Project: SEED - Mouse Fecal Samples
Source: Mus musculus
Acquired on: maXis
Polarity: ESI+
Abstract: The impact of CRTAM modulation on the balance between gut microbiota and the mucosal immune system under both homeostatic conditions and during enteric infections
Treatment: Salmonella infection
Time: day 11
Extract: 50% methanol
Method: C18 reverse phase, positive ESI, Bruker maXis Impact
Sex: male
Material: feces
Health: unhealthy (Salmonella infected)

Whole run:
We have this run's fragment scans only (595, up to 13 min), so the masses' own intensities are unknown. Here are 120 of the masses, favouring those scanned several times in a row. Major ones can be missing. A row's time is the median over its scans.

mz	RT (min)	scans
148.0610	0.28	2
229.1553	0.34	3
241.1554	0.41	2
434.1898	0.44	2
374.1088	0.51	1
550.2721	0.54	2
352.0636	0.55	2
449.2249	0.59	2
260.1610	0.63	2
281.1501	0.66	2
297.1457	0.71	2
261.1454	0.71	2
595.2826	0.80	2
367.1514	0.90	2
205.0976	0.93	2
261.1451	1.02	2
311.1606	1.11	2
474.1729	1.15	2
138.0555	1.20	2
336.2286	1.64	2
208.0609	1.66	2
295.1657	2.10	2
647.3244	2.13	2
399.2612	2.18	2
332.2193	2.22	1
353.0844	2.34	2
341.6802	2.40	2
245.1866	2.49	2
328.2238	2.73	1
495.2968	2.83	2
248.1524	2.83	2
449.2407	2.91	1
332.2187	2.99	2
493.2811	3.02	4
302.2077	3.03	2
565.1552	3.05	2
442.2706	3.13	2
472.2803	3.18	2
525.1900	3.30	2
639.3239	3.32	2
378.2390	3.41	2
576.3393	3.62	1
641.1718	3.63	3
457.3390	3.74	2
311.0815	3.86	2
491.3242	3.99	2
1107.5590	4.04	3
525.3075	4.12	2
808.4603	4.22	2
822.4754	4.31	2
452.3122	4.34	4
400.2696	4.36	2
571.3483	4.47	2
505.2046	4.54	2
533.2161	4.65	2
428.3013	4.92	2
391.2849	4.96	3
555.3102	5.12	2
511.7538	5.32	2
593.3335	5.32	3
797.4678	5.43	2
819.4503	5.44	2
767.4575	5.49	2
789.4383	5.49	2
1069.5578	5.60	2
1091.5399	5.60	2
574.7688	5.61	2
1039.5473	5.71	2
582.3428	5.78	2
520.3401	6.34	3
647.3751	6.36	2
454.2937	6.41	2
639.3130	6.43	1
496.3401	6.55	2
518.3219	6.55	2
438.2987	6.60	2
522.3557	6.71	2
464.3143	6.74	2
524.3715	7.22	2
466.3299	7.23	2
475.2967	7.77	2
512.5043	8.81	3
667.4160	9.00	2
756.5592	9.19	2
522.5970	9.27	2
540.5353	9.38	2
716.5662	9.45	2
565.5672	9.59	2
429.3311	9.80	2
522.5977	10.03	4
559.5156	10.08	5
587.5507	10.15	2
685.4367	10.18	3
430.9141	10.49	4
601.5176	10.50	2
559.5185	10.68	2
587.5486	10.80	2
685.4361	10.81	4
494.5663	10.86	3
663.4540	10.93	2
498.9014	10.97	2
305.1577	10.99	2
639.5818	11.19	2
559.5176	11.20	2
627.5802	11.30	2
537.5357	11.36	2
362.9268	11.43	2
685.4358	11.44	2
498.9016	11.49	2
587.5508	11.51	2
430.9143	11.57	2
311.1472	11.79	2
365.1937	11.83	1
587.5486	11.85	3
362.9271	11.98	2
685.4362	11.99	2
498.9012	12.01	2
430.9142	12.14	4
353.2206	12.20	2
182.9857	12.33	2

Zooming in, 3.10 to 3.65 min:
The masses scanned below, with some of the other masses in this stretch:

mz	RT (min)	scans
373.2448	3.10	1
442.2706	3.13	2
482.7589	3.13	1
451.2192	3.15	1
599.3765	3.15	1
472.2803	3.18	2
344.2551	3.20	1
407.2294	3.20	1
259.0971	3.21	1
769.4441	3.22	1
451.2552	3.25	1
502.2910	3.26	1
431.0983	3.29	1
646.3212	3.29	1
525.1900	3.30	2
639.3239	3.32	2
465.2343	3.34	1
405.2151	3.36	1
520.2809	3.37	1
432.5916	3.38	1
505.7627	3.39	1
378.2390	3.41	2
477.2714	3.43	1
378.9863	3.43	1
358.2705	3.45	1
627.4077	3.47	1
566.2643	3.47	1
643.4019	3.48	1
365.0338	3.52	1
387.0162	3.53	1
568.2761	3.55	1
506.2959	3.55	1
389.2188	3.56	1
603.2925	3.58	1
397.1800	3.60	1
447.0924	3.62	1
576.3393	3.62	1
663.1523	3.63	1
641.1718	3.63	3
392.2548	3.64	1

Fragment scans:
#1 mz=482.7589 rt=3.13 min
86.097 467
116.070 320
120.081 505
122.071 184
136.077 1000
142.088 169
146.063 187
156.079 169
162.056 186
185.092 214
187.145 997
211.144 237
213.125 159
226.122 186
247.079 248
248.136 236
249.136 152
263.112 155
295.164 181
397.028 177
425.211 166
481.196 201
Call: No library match. No confident formula. By mass alone: 136.077 C8H10NO+, 122.071 C6H8N3+, 120.081 C8H10N+, 86.097 C5H12N+.

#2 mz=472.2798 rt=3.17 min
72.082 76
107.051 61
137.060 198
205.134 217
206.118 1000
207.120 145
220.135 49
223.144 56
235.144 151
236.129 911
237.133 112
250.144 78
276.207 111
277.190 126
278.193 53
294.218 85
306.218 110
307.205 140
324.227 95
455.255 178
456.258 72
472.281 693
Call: Ion formula probably C26H38N3O5+.
Peaks:
  472.281 = precursor
  455.255 = C26H35N2O5+ (NH3 lost)
  307.205 = C20H25N3+•
  306.218 = C17H28N3O2+ (C9H10O3 lost)
  294.218 = C16H28N3O2+ (C10H10O3 lost)
  276.207 = C16H26N3O+ (C10H12O4 lost)
  250.144 = C14H20NO3+
  236.129 = C13H18NO3+
  235.144 = C13H19N2O2+
  223.144 = C12H19N2O2+
  220.135 = C13H18NO2+
  206.118 = C12H16NO2+
  205.134 = C12H17N2O+
  137.060 = C8H9O2+
  72.082 = C4H10N+
Candidates for C26H37N3O5 [M+H]+, with the chance of each:
  COc1cc(CCC(=O)NCCCN(CCCCN)C(=O)CCc2ccc(O)cc2)ccc1O (in silico) (0.07)
  COc1cc(CCC(=O)NCCCCNCCCNC(=O)CCc2ccc(O)cc2)ccc1O (in silico) (0.03)
  other (0.90)

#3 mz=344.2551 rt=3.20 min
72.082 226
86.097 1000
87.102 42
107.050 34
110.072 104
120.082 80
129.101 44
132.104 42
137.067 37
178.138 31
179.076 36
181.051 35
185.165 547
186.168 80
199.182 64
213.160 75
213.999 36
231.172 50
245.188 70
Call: Ion C17H34N3O4+, likely [M+H]+ of C17H33N3O4; structure open. Likely class: Polypeptides.
Peaks:
  245.188 = C12H25N2O3+ (C5H9NO lost)
  231.172 = C11H23N2O3+ (C6H11NO lost)
  213.160 = C11H21N2O2+ (C6H13NO2 lost)
  199.182 = C11H23N2O+ (C6H11NO3 lost)
  185.165 = C10H21N2O+ (C7H13NO3 lost)
  120.082 = C8H10N+
  110.072 = C5H8N3+
  86.097 = C5H12N+
Candidates for C17H33N3O4 [M+H]+, with the chance of each:
  Val-Ile-Ile, CCC(C)C(NC(=O)C(NC(=O)C(N)C(C)C)C(C)CC)C(=O)O (0.06)
  Val-Ile-Leu, CCC(C)C(NC(=O)C(N)C(C)C)C(=O)NC(CC(C)C)C(=O)O (0.04)
  Val-Leu-Ile, CCC(C)C(NC(=O)C(CC(C)C)NC(=O)C(N)C(C)C)C(=O)O (0.03)
  other (0.87)

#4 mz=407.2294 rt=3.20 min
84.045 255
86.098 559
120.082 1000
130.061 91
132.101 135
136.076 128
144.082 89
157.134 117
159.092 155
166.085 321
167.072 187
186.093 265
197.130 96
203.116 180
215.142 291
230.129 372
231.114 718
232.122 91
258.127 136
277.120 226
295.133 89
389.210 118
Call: Ion C20H31N4O5+, likely [M+H]+ of C20H30N4O5; structure open. Likely class: Polypeptides.
Peaks:
  277.120 = C14H17N2O4+ (C6H14N2O lost)
  258.127 = C16H18O3+•
  231.114 = C13H15N2O2+ (C7H16N2O3 lost)
  230.129 = C13H16N3O+ (C7H15NO4 lost)
  215.142 = C13H17N3+•
  197.130 = C10H17N2O2+
  186.093 = C12H12NO+
  159.092 = C10H11N2+
  157.134 = C8H17N2O+
  136.076 = C8H10NO+
  130.061 = C4H8N3O2+
  120.082 = C8H10N+
  86.098 = C5H12N+
  84.045 = C4H6NO+
Candidates for C20H30N4O5 [M+H]+, with the chance of each:
  Gln-Phe-Leu, CC(C)CC(NC(=O)C(Cc1ccccc1)NC(=O)C(N)CCC(N)=O)C(=O)O (0.10)
  Gln-Phe-Ile, CCC(C)C(NC(=O)C(Cc1ccccc1)NC(=O)C(N)CCC(N)=O)C(=O)O (0.06)
  other (0.84)

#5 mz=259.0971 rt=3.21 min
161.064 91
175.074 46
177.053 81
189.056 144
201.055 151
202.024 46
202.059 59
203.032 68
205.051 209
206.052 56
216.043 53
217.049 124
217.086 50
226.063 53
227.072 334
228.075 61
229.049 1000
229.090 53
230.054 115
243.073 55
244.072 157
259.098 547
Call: Ion formula probably C15H15O4+. This spectrum alone may not be enough to confirm it.

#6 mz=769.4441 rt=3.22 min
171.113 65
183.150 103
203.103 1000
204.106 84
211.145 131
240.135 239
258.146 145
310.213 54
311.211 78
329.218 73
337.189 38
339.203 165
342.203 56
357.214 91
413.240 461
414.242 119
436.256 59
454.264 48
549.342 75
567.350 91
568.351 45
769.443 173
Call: Ion formula probably C35H61N8O11+.
Peaks:
  769.443 = precursor
  342.203 = C16H28N3O5+
  310.213 = C16H28N3O3+
  240.135 = C11H18N3O3+
  211.145 = C11H19N2O2+
  203.103 = C8H15N2O4+
  183.150 = C10H19N2O+
  171.113 = C8H15N2O2+

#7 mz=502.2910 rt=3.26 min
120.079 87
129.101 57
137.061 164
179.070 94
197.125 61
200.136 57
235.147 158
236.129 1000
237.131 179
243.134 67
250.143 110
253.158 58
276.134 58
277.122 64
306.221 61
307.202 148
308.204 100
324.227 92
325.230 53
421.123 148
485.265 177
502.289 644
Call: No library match. No confident formula. Mass differences fit NH3 to 485.265. By mass alone: 137.061 C8H9O2+.

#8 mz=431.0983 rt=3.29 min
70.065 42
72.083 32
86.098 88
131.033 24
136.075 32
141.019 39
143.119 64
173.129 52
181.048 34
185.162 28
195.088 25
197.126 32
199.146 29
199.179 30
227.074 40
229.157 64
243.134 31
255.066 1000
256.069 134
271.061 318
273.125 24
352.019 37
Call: Ion C21H19O10+, likely [M+H]+ of C21H18O10; structure open.
Peaks:
  271.061 = C15H11O5+ (C6H8O5 lost)
  255.066 = C15H11O4+ (C6H8O6 lost)

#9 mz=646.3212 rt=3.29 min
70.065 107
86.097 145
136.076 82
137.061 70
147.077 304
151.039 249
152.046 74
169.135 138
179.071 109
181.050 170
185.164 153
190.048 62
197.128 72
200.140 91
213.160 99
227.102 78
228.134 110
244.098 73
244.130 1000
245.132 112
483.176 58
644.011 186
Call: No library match. No confident formula. By mass alone: 152.046 C6H6N3O2+, 147.077 C5H11N2O3+, 136.076 C8H10NO+, 86.097 C5H12N+, 70.065 C4H8N+.

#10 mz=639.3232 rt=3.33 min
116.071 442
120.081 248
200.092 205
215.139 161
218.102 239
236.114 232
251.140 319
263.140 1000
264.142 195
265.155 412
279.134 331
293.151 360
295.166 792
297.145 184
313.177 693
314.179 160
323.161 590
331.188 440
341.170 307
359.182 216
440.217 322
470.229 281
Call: Ion formula probably C30H47N4O11+.
Peaks:
  440.217 = C21H32N2O8+•
  359.182 = C16H27N2O7+
  341.170 = C16H25N2O6+
  331.188 = C15H27N2O6+
  323.161 = C16H23N2O5+
  313.177 = C15H25N2O5+
  297.145 = C14H21N2O5+
  295.166 = C15H23N2O4+
  293.151 = C15H21N2O4+
  265.155 = C14H21N2O3+
  263.140 = C14H19N2O3+
  251.140 = C13H19N2O3+
  236.114 = C9H18NO6+
  200.092 = C9H14NO4+
  120.081 = C8H10N+
  116.071 = C5H10NO2+
Candidates for C30H46N4O11 [M+H]+, with the chance of each:
  CC(C)CC(NC(=O)C(NCC(=O)C(O)C(O)C(O)CO)C(C)O)C(=O)NC(Cc1ccccc1)C(=O)N1CCCC1C(=O)O (in silico) (0.14)
  other (0.86)

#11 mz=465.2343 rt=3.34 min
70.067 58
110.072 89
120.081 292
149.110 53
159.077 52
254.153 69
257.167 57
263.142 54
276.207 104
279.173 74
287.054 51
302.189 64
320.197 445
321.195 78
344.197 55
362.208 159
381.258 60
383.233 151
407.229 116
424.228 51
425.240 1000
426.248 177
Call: Ion C22H33N4O7+, likely [M+H]+ of C22H32N4O7; structure open. A better scan would help confirm this.
Peaks:
  407.229 = C20H31N4O5+ (C2H2O2 lost)
  383.233 = C20H33NO6+•
  362.208 = C19H28N3O4+ (C3H5NO3 lost)
  344.197 = C19H26N3O3+ (C3H7NO4 lost)
  320.197 = C17H26N3O3+ (C5H7NO4 lost)
  276.207 = C16H26N3O+ (C6H7NO6 lost)
  257.167 = C16H21N2O+
  159.077 = C6H11N2O3+
  120.081 = C8H10N+
  110.072 = C5H8N3+

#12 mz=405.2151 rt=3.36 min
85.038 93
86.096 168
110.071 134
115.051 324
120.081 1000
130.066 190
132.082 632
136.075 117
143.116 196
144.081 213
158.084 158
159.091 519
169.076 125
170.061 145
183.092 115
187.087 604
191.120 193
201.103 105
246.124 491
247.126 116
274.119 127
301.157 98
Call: [M+H]+ of C20H28N4O5; a weak lead is CCC(C)C(NC(=O)C(Cc1c[nH]c2ccccc12)NC(=O)C(N)CO)C(=O)O or something close to it. Likely class: Carboxylic acids and derivatives.
Peaks:
  301.157 = C17H21N2O3+ (C3H8N2O2 lost)
  274.119 = C14H16N3O3+ (C6H13NO2 lost)
  246.124 = C13H16N3O2+ (C7H13NO3 lost)
  201.103 = C12H13N2O+
  187.087 = C11H11N2O+
  183.092 = C12H11N2+
  170.061 = C11H8NO+
  169.076 = C11H9N2+
  159.091 = C10H11N2+
  158.084 = C10H10N2+•
  144.081 = C10H10N+
  136.075 = C6H8N4+•
  132.082 = C9H10N+
  130.066 = C9H8N+
  120.081 = C8H10N+
  115.051 = C4H7N2O2+
  110.071 = C5H8N3+
  86.096 = C5H12N+
Candidates for C20H28N4O5 [M+H]+, with the chance of each:
  CCC(C)C(NC(=O)C(Cc1c[nH]c2ccccc12)NC(=O)C(N)CO)C(=O)O (0.18)
  CC(C)CC(NC(=O)C(Cc1c[nH]c2ccccc12)NC(=O)C(N)CO)C(=O)O (0.10)
  other (0.72)

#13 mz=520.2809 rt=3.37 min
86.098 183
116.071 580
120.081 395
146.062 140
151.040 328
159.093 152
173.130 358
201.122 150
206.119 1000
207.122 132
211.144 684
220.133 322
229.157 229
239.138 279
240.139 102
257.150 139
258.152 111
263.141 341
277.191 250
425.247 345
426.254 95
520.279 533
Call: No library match. No confident formula. By mass alone: 159.093 C10H11N2+, 120.081 C8H10N+, 116.071 C5H10NO2+.

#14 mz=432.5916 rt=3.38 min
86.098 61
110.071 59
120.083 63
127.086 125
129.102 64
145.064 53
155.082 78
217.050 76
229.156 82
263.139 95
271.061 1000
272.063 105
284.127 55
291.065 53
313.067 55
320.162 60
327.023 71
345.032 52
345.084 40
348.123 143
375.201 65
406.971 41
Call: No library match. No confident formula. By mass alone: 155.082 C7H11N2O2+, 110.071 C5H8N3+.

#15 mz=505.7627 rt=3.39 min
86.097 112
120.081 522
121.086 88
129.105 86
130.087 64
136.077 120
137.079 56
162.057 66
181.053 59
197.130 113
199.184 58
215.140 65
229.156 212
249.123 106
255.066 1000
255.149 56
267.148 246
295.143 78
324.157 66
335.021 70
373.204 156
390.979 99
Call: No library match. No confident formula. By mass alone: 136.077 C8H10NO+, 130.087 C6H12NO2+, 120.081 C8H10N+, 86.097 C5H12N+.

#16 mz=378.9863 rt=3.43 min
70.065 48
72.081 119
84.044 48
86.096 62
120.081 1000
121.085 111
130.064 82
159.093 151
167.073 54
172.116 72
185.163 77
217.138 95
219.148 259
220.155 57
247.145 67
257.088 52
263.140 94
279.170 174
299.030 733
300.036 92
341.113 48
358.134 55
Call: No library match. No confident formula. Mass differences fit SO3 to 299.030. By mass alone: 159.093 C10H11N2+, 120.081 C8H10N+, 86.096 C5H12N+, 72.081 C4H10N+.

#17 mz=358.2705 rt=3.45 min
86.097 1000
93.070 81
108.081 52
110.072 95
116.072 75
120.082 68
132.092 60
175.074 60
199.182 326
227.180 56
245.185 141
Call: Ion C18H36N3O4+, likely [M+H]+ of C18H35N3O4; structure open.
Peaks:
  227.180 = C17H23+
  199.182 = C11H23N2O+ (C7H13NO3 lost)
  116.072 = C5H10NO2+
  110.072 = C5H8N3+
  108.081 = C7H10N+
  93.070 = C7H9+
  86.097 = C5H12N+
Candidates for C18H35N3O4 [M+H]+, with the chance of each:
  Leu-leu-leu, CC(C)CC(N)C(=O)NC(CC(C)C)C(=O)NC(CC(C)C)C(=O)O (0.15)
  Ile-Ile-Ile, CCC(C)C(N)C(=O)NC(C(=O)NC(C(=O)O)C(C)CC)C(C)CC (0.04)
  other (0.81)

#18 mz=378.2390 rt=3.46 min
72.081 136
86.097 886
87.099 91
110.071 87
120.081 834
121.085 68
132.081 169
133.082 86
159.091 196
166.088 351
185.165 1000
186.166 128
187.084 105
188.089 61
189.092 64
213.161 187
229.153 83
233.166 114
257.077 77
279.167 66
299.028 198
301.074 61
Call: Ion C20H32N3O4+, likely [M+H]+ of C20H31N3O4; structure open. Likely class: Polypeptides.
Peaks:
  233.166 = C14H21N2O+ (C6H11NO3 lost)
  213.161 = C11H21N2O2+ (C9H11NO2 lost)
  189.092 = C12H13O2+ (C8H19N3O2 lost)
  185.165 = C10H21N2O+ (C10H11NO3 lost)
  159.091 = C10H11N2+
  132.081 = C9H10N+
  120.081 = C8H10N+
  110.071 = C5H8N3+
  86.097 = C5H12N+
  72.081 = C4H10N+
Candidates for C20H31N3O4 [M+H]+, with the chance of each:
  Val-Leu-Phe, CC(C)CC(NC(=O)C(N)C(C)C)C(=O)NC(Cc1ccccc1)C(=O)O (0.19)
  Val-Ile-Phe, CCC(C)C(NC(=O)C(N)C(C)C)C(=O)NC(Cc1ccccc1)C(=O)O (0.08)
  other (0.73)

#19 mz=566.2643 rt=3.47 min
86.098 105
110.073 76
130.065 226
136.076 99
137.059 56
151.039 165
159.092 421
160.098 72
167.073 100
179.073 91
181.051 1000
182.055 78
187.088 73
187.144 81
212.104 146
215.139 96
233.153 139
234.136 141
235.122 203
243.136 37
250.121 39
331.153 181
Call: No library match. No confident formula. By mass alone: 159.092 C10H11N2+, 136.076 C8H10NO+, 130.065 C9H8N+.

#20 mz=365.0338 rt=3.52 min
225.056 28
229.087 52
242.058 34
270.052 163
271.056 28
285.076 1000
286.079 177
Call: Ion C16H13O8S+, likely [M+H]+ of C16H12O8S; structure open.
Peaks:
  285.076 = C16H13O5+ (SO3 lost)
  270.052 = C15H10O5+•
  229.087 = C14H13O3+ (C2O5S lost)

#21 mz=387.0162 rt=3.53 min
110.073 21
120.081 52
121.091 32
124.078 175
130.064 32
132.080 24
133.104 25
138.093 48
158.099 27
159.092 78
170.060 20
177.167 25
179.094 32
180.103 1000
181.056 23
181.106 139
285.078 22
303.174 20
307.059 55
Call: Comes out with scan 20, and the two masses fit one molecule, C16H12O8S, as [M+H]+ there and [M+Na]+ here. The ion is then C16H12NaO8S+.

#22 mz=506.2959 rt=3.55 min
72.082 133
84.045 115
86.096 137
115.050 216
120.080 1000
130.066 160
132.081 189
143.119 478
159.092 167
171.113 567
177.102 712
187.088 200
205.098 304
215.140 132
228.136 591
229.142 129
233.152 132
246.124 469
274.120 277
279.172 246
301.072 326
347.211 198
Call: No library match. No confident formula. By mass alone: 171.113 C8H15N2O2+, 159.092 C10H11N2+, 132.081 C9H10N+, 115.050 C4H7N2O2+, 86.096 C5H12N+, 84.045 C4H6NO+.

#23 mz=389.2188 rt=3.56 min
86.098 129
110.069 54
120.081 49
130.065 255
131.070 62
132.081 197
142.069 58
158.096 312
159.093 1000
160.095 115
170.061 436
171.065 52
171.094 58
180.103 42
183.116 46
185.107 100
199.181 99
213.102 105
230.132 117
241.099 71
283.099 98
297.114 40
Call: [M+H]+ of C20H28N4O4; a weak lead is CC(C)CC(NC(=O)C(C)NC(=O)C(N)Cc1c[nH]c2ccccc12)C(=O)O or something close to it.
Peaks:
  241.099 = C14H13N2O2+ (C6H16N2O2 lost)
  199.181 = C11H23N2O+ (C9H6N2O3 lost)
  185.107 = C12H13N2+
  180.103 = C10H14NO2+
  170.061 = C11H8NO+
  159.093 = C10H11N2+
  158.096 = C11H12N+
  132.081 = C9H10N+
  130.065 = C9H8N+
  120.081 = C8H10N+
  86.098 = C5H12N+
Candidates for C20H28N4O4 [M+H]+, with the chance of each:
  CC(C)CC(NC(=O)C(C)NC(=O)C(N)Cc1c[nH]c2ccccc12)C(=O)O (0.15)
  CCC(C)C(NC(=O)C(C)NC(=O)C(N)Cc1c[nH]c2ccccc12)C(=O)O (0.08)
  other (0.77)

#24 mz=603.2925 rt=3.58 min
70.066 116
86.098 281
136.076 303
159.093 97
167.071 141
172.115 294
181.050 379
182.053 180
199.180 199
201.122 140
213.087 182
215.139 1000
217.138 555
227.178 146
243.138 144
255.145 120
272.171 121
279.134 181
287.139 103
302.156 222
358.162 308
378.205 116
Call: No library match. No confident formula. By mass alone: 136.076 C8H10NO+, 70.066 C4H8N+.

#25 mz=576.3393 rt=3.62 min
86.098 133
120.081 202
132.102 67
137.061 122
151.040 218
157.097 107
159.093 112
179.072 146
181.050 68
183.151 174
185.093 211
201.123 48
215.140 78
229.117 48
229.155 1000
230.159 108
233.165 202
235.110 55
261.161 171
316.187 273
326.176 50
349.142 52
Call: [M+H]+ of C29H45N5O7; a weak lead is CCC(C)C(NC(=O)C(CO)NC(=O)C1CCCN1C(=O)C(CC(C)C)NC(=O)C(N)Cc1ccccc1)C(=O)O or something close to it. Likely class: Polypeptides. A better scan would help confirm this.
Peaks:
  349.142 = C17H21N2O6+
  326.176 = C20H24NO3+
  316.187 = C14H26N3O5+
  261.161 = C15H21N2O2+
  233.165 = C14H21N2O+
  229.155 = C11H21N2O3+
  215.140 = C10H19N2O3+
  185.093 = C8H13N2O3+
  183.151 = C10H19N2O+
  181.050 = C9H9O4+
  159.093 = C10H11N2+
  157.097 = C7H13N2O2+
  151.040 = C8H7O3+
  137.061 = C8H9O2+
  132.102 = C6H14NO2+
  120.081 = C8H10N+

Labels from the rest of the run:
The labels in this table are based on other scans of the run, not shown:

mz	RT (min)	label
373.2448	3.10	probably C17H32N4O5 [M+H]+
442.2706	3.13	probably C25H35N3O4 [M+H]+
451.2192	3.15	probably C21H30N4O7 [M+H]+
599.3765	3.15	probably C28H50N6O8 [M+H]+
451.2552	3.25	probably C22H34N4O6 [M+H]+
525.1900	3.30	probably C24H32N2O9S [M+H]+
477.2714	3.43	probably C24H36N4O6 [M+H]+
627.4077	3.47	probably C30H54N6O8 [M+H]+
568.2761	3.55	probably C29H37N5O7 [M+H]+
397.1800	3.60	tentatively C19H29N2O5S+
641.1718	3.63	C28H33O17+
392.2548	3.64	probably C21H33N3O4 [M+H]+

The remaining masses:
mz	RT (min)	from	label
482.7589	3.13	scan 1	unlabelled
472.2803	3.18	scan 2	tentatively C26H38N3O5+
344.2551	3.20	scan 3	probably C17H33N3O4 [M+H]+
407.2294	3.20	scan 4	probably C20H30N4O5 [M+H]+
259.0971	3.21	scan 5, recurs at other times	tentatively C15H15O4+ (perhaps background, or a peak's tail)
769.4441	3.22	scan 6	tentatively C35H61N8O11+
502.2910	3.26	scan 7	unlabelled
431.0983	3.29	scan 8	probably C21H18O10 [M+H]+
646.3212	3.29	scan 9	unlabelled
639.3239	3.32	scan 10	tentatively C30H47N4O11+
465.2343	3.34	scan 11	probably C22H32N4O7 [M+H]+
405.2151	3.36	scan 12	tentatively CCC(C)C(NC(=O)C(Cc1c[nH]c2ccccc12)NC(=O)C(N)CO)C(=O)O or an isomer, C20H28N4O5 [M+H]+
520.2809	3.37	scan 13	unlabelled
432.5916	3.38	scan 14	unlabelled
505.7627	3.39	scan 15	unlabelled
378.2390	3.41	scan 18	probably C20H31N3O4 [M+H]+
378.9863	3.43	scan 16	unlabelled
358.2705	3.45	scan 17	probably C18H35N3O4 [M+H]+
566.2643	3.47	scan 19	unlabelled
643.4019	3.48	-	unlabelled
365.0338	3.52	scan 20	probably C16H12O8S [M+H]+
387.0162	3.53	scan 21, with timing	probably [M+Na]+ of the molecule that gives 365.0338 (C16H12O8S)
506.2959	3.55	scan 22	unlabelled
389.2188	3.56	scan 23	tentatively CC(C)CC(NC(=O)C(C)NC(=O)C(N)Cc1c[nH]c2ccccc12)C(=O)O or an isomer, C20H28N4O4 [M+H]+
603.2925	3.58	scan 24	unlabelled
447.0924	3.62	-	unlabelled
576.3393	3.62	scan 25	tentatively CCC(C)C(NC(=O)C(CO)NC(=O)C1CCCN1C(=O)C(CC(C)C)NC(=O)C(N)Cc1ccccc1)C(=O)O or an isomer, C29H45N5O7 [M+H]+
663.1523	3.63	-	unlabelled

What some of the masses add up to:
- At 3.52 min, 2 masses probably come from one molecule, C16H12O8S: 365.0338 [M+H]+ and 387.0162 [M+Na]+.